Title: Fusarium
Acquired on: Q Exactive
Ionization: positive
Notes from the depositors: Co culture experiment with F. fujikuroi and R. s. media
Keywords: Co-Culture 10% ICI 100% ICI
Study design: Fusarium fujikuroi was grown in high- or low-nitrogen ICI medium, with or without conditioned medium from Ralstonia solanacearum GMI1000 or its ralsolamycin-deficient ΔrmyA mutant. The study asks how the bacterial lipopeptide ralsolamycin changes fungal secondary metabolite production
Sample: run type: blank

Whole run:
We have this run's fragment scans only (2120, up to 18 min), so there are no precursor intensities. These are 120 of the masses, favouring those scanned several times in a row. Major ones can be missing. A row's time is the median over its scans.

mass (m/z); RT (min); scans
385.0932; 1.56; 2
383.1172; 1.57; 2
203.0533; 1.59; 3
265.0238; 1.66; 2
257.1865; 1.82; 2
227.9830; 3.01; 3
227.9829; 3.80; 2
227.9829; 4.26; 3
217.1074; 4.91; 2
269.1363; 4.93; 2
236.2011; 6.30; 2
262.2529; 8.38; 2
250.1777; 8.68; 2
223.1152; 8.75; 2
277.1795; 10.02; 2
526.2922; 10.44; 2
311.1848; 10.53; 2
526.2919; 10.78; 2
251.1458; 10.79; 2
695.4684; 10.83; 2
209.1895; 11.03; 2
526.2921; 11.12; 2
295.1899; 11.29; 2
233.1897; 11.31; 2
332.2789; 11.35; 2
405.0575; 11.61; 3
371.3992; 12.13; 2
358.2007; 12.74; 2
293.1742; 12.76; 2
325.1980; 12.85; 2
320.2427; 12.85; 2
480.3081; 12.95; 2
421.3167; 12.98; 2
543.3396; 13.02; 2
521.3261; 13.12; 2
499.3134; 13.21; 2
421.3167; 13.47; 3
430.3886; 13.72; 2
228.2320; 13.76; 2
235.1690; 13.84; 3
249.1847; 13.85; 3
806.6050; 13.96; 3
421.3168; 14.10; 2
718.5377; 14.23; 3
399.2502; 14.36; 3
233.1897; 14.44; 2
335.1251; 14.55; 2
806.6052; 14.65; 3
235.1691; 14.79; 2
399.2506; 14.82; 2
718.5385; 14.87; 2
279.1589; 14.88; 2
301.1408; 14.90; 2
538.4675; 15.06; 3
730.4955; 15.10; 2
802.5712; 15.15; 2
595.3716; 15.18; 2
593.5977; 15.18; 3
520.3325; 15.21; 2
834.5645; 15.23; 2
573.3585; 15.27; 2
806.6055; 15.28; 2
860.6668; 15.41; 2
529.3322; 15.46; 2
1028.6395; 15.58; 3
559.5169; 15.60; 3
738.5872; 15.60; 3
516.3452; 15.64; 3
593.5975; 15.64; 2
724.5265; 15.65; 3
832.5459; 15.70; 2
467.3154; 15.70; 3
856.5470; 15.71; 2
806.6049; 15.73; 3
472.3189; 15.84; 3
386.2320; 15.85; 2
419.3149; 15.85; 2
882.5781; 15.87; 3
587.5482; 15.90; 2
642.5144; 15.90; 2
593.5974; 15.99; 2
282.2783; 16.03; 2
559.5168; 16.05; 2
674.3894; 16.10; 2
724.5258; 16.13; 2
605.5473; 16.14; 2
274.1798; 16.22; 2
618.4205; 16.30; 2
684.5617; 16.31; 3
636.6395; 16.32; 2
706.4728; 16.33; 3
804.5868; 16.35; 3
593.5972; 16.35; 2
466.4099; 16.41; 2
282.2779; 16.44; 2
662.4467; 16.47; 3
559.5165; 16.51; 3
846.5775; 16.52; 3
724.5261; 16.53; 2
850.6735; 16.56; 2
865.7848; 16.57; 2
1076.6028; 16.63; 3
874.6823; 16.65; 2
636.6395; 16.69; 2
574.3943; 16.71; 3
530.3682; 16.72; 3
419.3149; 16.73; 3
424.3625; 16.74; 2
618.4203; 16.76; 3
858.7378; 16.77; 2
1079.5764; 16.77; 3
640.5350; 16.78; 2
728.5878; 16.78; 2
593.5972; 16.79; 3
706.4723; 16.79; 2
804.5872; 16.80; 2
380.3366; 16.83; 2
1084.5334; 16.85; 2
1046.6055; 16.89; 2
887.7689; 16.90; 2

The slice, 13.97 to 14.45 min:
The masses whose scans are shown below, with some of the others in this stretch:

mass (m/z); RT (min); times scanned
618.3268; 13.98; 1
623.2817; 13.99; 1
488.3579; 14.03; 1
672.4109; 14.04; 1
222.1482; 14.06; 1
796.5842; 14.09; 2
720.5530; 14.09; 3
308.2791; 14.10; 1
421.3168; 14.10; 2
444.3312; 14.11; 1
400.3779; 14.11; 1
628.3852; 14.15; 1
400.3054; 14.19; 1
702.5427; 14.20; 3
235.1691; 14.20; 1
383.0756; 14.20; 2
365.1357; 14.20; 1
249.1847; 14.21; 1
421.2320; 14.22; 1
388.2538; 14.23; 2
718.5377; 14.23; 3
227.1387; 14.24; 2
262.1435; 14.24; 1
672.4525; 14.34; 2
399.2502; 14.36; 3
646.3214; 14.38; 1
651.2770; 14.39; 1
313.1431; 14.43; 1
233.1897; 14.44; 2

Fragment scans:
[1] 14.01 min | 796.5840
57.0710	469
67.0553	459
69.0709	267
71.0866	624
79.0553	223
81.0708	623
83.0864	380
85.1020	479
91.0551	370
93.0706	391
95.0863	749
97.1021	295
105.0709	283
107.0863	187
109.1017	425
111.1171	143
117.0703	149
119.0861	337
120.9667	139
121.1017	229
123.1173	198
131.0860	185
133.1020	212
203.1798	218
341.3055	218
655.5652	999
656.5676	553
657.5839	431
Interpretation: phosphatidylethanolamine; PE 40:4; C45H82NO8P; [M+H]+.
Peak assignments:
- 57.0710: C4H9+
- 67.0553: C5H7+
- 69.0709: C5H9+
- 71.0866: C5H11+
- 79.0553: C6H7+
- 81.0708: C6H9+
- 83.0864: C6H11+
- 85.1020: C6H13+
- 91.0551: C7H7+
- 93.0706: C7H9+
- 95.0863: C7H11+
- 97.1021: C7H13+
- 105.0709: C8H9+
- 107.0863: C8H11+
- 109.1017: C8H13+
- 111.1171: C8H15+
- 117.0703: C9H9+
- 119.0861: C9H11+
- 121.1017: C9H13+
- 123.1173: C9H15+
- 131.0860: C10H11+
- 133.1020: C10H13+
- 203.1798: C15H23+
- 341.3055: C21H41O3+
- 655.5652: C43H75O4+
- 657.5839: C43H77O4+

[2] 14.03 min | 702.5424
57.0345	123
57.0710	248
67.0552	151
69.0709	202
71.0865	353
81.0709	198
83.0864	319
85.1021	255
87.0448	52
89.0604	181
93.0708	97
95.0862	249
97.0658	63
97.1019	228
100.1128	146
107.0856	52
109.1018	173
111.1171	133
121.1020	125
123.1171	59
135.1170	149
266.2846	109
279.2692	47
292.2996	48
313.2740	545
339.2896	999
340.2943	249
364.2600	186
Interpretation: The ion is C39H77NO7P+. Likely class: Glycerophospholipids.
Peak assignments:
- 57.0345: C3H5O+
- 57.0710: C4H9+
- 67.0552: C5H7+
- 69.0709: C5H9+
- 71.0865: C5H11+
- 81.0709: C6H9+
- 83.0864: C6H11+
- 85.1021: C6H13+
- 87.0448: C4H7O2+
- 93.0708: C7H9+
- 95.0862: C7H11+
- 97.0658: C6H9O+
- 97.1019: C7H13+
- 100.1128: C6H14N+
- 107.0856: C8H11+
- 109.1018: C8H13+
- 111.1171: C8H15+
- 121.1020: C9H13+
- 123.1171: C9H15+
- 135.1170: C10H15+
- 266.2846: C18H36N+
- 279.2692: C19H35O+
- 292.2996: C20H38N+
- 313.2740: C19H37O3+
- 339.2896: C21H39O3+

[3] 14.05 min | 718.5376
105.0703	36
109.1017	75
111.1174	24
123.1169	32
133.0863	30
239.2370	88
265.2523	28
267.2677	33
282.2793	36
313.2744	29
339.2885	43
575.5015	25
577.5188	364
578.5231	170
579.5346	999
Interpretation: phosphatidylethanolamine; PE 34:1; C39H76NO8P; [M+H]+.
Peak assignments:
- 109.1017: C8H13+
- 239.2370: C16H31O+
- 577.5188: C37H69O4+
- 579.5346: C37H71O4+

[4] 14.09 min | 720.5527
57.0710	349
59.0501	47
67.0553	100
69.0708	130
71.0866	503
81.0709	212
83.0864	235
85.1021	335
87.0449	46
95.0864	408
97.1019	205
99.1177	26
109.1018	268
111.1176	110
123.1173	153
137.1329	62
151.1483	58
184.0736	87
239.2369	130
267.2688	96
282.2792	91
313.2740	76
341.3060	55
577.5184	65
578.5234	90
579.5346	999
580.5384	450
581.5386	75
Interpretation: The ion is C39H79NO8P+. Likely class: Glycerophospholipids.
Peak assignments:
- 57.0710: C4H9+
- 59.0501: C3H7O+
- 67.0553: C5H7+
- 69.0708: C5H9+
- 71.0866: C5H11+
- 81.0709: C6H9+
- 83.0864: C6H11+
- 85.1021: C6H13+
- 87.0449: C4H7O2+
- 95.0864: C7H11+
- 97.1019: C7H13+
- 109.1018: C8H13+
- 111.1176: C8H15+
- 123.1173: C9H15+
- 137.1329: C10H17+
- 151.1483: C11H19+
- 184.0736: C5H15NO4P+
- 239.2369: C16H31O+
- 267.2688: C18H35O+
- 282.2792: C18H36NO+
- 313.2740: C19H37O3+
- 341.3060: C21H41O3+
- 577.5184: C37H69O4+
- 579.5346: C37H71O4+

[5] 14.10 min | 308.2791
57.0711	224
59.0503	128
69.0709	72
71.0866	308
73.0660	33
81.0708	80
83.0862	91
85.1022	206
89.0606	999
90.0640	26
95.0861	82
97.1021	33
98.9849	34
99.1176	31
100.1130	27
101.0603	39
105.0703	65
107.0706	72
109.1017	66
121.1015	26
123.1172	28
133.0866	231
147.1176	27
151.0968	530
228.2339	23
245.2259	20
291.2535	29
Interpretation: C16H38NO4+; most likely C16H34O4 as [M+NH4]+. No structure assigned. Likely class: Organooxygen compounds.
Possible structures for C16H34O4 [M+NH4]+ (probability):
- 2-[2-(2-decoxyethoxy)ethoxy]ethanol, CCCCCCCCCCOCCOCCOCCO, p=49%
- 2-[2-[2-(8-methylnonoxy)ethoxy]ethoxy]ethanol, CC(C)CCCCCCCOCCOCCOCCO, p=14%
- 2-[2-[2-(3-methylnonoxy)ethoxy]ethoxy]ethanol, CCCCCCC(C)CCOCCOCCOCCO, p=6%
- 2-[2-[2-(7-methylnonoxy)ethoxy]ethoxy]ethanol, CCC(C)CCCCCCOCCOCCOCCO, p=4%
- other, p=27%
Peak assignments:
- 57.0711: C4H9+
- 59.0503: C3H7O+
- 69.0709: C5H9+
- 71.0866: C5H11+
- 81.0708: C6H9+
- 83.0862: C6H11+
- 85.1022: C6H13+
- 95.0861: C7H11+
- 105.0703: C8H9+
- 107.0706: C4H11O3+
- 109.1017: C8H13+
- 151.0968: C6H15O4+

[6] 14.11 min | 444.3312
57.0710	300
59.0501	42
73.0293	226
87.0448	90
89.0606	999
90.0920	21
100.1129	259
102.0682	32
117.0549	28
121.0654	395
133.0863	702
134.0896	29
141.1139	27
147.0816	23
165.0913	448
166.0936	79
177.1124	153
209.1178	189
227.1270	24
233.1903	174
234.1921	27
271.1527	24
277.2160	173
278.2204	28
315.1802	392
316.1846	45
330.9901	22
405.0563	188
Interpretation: The ion is C24H46NO6+.
Peak assignments:
- 57.0710: C4H9+
- 59.0501: C3H7O+
- 73.0293: C3H5O2+
- 87.0448: C4H7O2+
- 121.0654: C8H9O+
- 165.0913: C10H13O2+
- 209.1178: C12H17O3+
- 233.1903: C16H25O+
- 315.1802: C16H27O6+

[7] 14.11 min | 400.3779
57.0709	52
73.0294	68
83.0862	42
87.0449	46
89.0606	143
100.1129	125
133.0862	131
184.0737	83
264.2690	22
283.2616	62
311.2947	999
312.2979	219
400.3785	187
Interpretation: The ion is C24H50NO3+.
Possible structures for C24H50NO3 [M]+ (probability):
- 2-hydroxyethyl-dimethyl-(2-octadecanoyloxyethyl)azanium, CCCCCCCCCCCCCCCCCC(=O)OCC[N+](C)(C)CCO, p=42%
- other, p=58%
Peak assignments:
- 57.0709: C4H9+
- 73.0294: C3H5O2+
- 83.0862: C6H11+
- 87.0449: C4H7O2+
- 100.1129: C6H14N+
- 311.2947: C20H39O2+
- 400.3785: C24H50NO3+ (precursor)

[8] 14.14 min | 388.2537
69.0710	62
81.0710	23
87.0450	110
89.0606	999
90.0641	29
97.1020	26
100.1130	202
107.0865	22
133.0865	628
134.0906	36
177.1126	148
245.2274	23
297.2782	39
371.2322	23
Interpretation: The ion is C16H38NO9+.
Peak assignments:
- 69.0710: C5H9+
- 87.0450: C4H7O2+
- 89.0606: C4H9O2+
- 133.0865: C6H13O3+
- 177.1126: C8H17O4+

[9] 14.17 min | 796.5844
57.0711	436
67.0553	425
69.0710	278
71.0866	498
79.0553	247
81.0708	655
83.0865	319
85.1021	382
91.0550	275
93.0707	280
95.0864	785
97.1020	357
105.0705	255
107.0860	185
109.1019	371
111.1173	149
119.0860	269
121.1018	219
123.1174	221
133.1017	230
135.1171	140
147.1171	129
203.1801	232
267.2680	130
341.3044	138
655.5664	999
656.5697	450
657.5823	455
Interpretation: Level 3: PE 40:4 | C45H82NO8P | [M+H]+.
Peak assignments:
- 57.0711: C4H9+
- 67.0553: C5H7+
- 69.0710: C5H9+
- 71.0866: C5H11+
- 79.0553: C6H7+
- 81.0708: C6H9+
- 83.0865: C6H11+
- 85.1021: C6H13+
- 91.0550: C7H7+
- 93.0707: C7H9+
- 95.0864: C7H11+
- 97.1020: C7H13+
- 105.0705: C8H9+
- 107.0860: C8H11+
- 109.1019: C8H13+
- 111.1173: C8H15+
- 119.0860: C9H11+
- 121.1018: C9H13+
- 123.1174: C9H15+
- 133.1017: C10H13+
- 135.1171: C10H15+
- 147.1171: C11H15+
- 203.1801: C15H23+
- 267.2680: C18H35O+
- 655.5664: C43H75O4+
- 657.5823: C43H77O4+

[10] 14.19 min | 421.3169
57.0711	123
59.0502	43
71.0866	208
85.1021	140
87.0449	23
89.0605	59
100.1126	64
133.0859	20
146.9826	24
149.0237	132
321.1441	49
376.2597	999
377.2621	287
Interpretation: Tentative composition C23H41N4O3+.
Peak assignments:
- 59.0502: C3H7O+
- 71.0866: C5H11+
- 85.1021: C6H13+
- 100.1126: C6H14N+
- 149.0237: C8H5O3+
- 376.2597: C21H34N3O3+

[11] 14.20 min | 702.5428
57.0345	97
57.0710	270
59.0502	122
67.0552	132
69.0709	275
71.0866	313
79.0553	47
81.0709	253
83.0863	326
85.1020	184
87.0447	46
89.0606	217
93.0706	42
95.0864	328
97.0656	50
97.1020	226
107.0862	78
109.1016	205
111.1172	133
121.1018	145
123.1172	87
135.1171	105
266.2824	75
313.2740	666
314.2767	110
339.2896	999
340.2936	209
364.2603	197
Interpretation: The ion is C39H77NO7P+. Likely class: Glycerophospholipids.
Peak assignments:
- 57.0345: C3H5O+
- 57.0710: C4H9+
- 59.0502: C3H7O+
- 67.0552: C5H7+
- 69.0709: C5H9+
- 71.0866: C5H11+
- 79.0553: C6H7+
- 81.0709: C6H9+
- 83.0863: C6H11+
- 85.1020: C6H13+
- 87.0447: C4H7O2+
- 93.0706: C7H9+
- 95.0864: C7H11+
- 97.0656: C6H9O+
- 97.1020: C7H13+
- 107.0862: C8H11+
- 109.1016: C8H13+
- 111.1172: C8H15+
- 121.1018: C9H13+
- 123.1172: C9H15+
- 135.1171: C10H15+
- 313.2740: C19H37O3+
- 339.2896: C21H39O3+
- 364.2603: C22H36O4+•

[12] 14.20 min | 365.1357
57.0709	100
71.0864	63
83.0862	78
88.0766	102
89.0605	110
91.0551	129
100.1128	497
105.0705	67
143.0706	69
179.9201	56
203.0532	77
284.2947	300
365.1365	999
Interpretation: The ion is C20H22NaO5+. This ion alone may not settle the call.

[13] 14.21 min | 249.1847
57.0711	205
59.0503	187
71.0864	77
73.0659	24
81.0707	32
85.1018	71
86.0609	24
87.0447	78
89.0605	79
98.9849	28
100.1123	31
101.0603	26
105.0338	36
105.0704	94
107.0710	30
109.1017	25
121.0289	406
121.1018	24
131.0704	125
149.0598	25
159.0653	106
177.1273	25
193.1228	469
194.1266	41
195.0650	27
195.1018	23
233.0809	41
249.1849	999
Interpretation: The ion is C16H25O2+.
Possible structures for C16H24O2 [M+H]+ (probability):
- 3',5'-Bis(tert-butyl)-4'-hydroxyacetophenone, CC(=O)c1cc(C(C)(C)C)c(O)c(C(C)(C)C)c1, p=20%
- other, p=80%
Peak assignments:
- 57.0711: C4H9+
- 59.0503: C3H7O+
- 71.0864: C5H11+
- 73.0659: C4H9O+
- 81.0707: C6H9+
- 85.1018: C6H13+
- 87.0447: C4H7O2+
- 101.0603: C5H9O2+
- 105.0338: C7H5O+
- 105.0704: C8H9+
- 109.1017: C8H13+
- 121.0289: C7H5O2+
- 121.1018: C9H13+
- 149.0598: C9H9O2+
- 177.1273: C12H17O+
- 193.1228: C12H17O2+
- 249.1849: C16H25O2+ (precursor)

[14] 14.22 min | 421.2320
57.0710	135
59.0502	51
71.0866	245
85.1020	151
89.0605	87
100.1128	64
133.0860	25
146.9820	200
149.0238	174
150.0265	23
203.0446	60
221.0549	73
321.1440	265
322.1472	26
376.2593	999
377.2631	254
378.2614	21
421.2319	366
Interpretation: Tentative composition C18H39NaO7P+.

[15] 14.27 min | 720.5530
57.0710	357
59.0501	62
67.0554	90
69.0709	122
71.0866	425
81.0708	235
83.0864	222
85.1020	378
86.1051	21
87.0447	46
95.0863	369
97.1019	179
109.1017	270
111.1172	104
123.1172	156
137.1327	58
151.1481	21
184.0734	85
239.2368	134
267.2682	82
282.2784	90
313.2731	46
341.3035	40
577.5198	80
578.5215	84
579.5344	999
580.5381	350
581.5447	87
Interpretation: The ion is C39H79NO8P+. Likely class: Glycerophospholipids.
Peak assignments:
- 57.0710: C4H9+
- 59.0501: C3H7O+
- 67.0554: C5H7+
- 69.0709: C5H9+
- 71.0866: C5H11+
- 81.0708: C6H9+
- 83.0864: C6H11+
- 85.1020: C6H13+
- 87.0447: C4H7O2+
- 95.0863: C7H11+
- 97.1019: C7H13+
- 109.1017: C8H13+
- 111.1172: C8H15+
- 123.1172: C9H15+
- 137.1327: C10H17+
- 184.0734: C5H15NO4P+
- 239.2368: C16H31O+
- 267.2682: C18H35O+
- 577.5198: C37H69O4+
- 579.5344: C37H71O4+

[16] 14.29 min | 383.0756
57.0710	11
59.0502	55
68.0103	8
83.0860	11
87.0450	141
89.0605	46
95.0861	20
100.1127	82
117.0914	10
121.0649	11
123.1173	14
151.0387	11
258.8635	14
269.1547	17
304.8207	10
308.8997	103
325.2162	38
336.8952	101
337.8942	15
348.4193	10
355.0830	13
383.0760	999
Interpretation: Tentative composition C20H15O8+. A better scan would help confirm this.

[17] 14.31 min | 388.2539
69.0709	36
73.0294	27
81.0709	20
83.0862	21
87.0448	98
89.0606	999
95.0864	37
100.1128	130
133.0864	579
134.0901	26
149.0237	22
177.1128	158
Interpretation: Octaethylene glycol, OCCOCCOCCOCCOCCOCCOCCOCCO or a close isomer (C16H34O9, [M+NH4]+). Likely class: Organooxygen compounds.
Possible structures for C16H34O9 [M+NH4]+ (probability):
- Octaethylene glycol, OCCOCCOCCOCCOCCOCCOCCOCCO, p=44%
- other, p=56%
Peak assignments:
- 87.0448: C4H7O2+
- 89.0606: C4H9O2+
- 133.0864: C6H13O3+
- 177.1128: C8H17O4+

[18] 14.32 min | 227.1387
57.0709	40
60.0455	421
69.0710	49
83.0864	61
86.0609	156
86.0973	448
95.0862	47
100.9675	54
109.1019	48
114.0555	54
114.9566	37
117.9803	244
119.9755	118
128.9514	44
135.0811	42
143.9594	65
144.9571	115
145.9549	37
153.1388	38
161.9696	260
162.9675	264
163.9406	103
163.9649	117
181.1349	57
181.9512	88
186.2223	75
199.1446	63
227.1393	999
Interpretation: C11H19N2O3+; most likely C11H18N2O3 as [M+H]+. No structure assigned.

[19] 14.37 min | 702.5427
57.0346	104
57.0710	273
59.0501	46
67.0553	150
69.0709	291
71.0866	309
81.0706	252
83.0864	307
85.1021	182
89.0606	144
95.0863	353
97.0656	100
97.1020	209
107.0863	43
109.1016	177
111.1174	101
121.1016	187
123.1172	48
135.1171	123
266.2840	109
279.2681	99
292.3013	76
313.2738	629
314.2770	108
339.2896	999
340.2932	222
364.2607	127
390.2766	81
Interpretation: The ion is C39H77NO7P+. Likely class: Glycerophospholipids.
Peak assignments:
- 57.0346: C3H5O+
- 57.0710: C4H9+
- 59.0501: C3H7O+
- 67.0553: C5H7+
- 69.0709: C5H9+
- 71.0866: C5H11+
- 81.0706: C6H9+
- 83.0864: C6H11+
- 85.1021: C6H13+
- 95.0863: C7H11+
- 97.0656: C6H9O+
- 97.1020: C7H13+
- 107.0863: C8H11+
- 109.1016: C8H13+
- 111.1174: C8H15+
- 121.1016: C9H13+
- 123.1172: C9H15+
- 135.1171: C10H15+
- 266.2840: C18H36N+
- 279.2681: C19H35O+
- 292.3013: C20H38N+
- 313.2738: C19H37O3+
- 339.2896: C21H39O3+
- 364.2607: C18H39NO4P+
- 390.2766: C20H41NO4P+

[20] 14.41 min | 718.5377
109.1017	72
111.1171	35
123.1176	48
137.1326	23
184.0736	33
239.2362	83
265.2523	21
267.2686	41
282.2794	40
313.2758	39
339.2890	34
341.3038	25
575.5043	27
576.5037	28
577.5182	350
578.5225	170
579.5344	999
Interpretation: phosphatidylethanolamine; PE 34:1; C39H76NO8P; [M+H]+.
Peak assignments:
- 109.1017: C8H13+
- 123.1176: C9H15+
- 267.2686: C18H35O+
- 282.2794: C18H36NO+
- 577.5182: C37H69O4+
- 579.5344: C37H71O4+

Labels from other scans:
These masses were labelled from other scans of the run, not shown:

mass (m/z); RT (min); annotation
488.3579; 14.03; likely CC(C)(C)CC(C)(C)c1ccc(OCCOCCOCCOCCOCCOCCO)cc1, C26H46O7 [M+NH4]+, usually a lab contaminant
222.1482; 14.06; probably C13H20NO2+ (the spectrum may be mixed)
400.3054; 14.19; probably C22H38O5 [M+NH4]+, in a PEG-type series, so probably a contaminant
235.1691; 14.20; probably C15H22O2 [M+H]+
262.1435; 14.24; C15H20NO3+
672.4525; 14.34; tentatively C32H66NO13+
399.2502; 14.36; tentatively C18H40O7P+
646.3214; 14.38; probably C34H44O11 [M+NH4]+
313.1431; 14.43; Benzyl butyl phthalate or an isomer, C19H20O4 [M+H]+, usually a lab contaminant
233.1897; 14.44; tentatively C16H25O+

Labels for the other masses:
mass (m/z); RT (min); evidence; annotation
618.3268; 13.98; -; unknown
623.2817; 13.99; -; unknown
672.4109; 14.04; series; likely an ethoxylated polymer, one of a series 44.026 Da apart in neutral mass
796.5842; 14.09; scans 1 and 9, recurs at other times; PE 40:4, C45H82NO8P [M+H]+ (perhaps background, or a peak's tail)
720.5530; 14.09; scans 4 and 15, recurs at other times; C39H79NO8P+ (perhaps background, or a peak's tail)
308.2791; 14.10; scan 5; probably C16H34O4 [M+NH4]+
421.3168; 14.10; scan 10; tentatively C23H41N4O3+
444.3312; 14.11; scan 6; C24H46NO6+, in a PEG-type series, so probably a contaminant
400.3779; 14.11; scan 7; C24H50NO3+
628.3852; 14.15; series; likely an ethoxylated polymer, one of a series 44.026 Da apart in neutral mass
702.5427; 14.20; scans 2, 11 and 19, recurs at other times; C39H77NO7P+ (perhaps background, or a peak's tail)
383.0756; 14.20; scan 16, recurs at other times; tentatively C20H15O8+ (perhaps background, or a peak's tail)
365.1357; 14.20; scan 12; probably C20H22NaO5+
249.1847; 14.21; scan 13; C16H25O2+
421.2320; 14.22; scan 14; tentatively C18H39NaO7P+
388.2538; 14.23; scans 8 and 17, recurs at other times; Octaethylene glycol or an isomer, C16H34O9 [M+NH4]+, usually a lab contaminant (perhaps background, or a peak's tail)
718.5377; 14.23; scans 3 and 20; PE 34:1, C39H76NO8P [M+H]+
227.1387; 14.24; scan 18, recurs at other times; probably C11H18N2O3 [M+H]+ (perhaps background, or a peak's tail)
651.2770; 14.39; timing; probably [M+Na]+ of the molecule that gives 646.3214 (C34H44O11)

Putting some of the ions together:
- At 14.38 min, 2 masses probably come from one molecule, C34H44O11: 646.3214 [M+NH4]+ and 651.2770 [M+Na]+.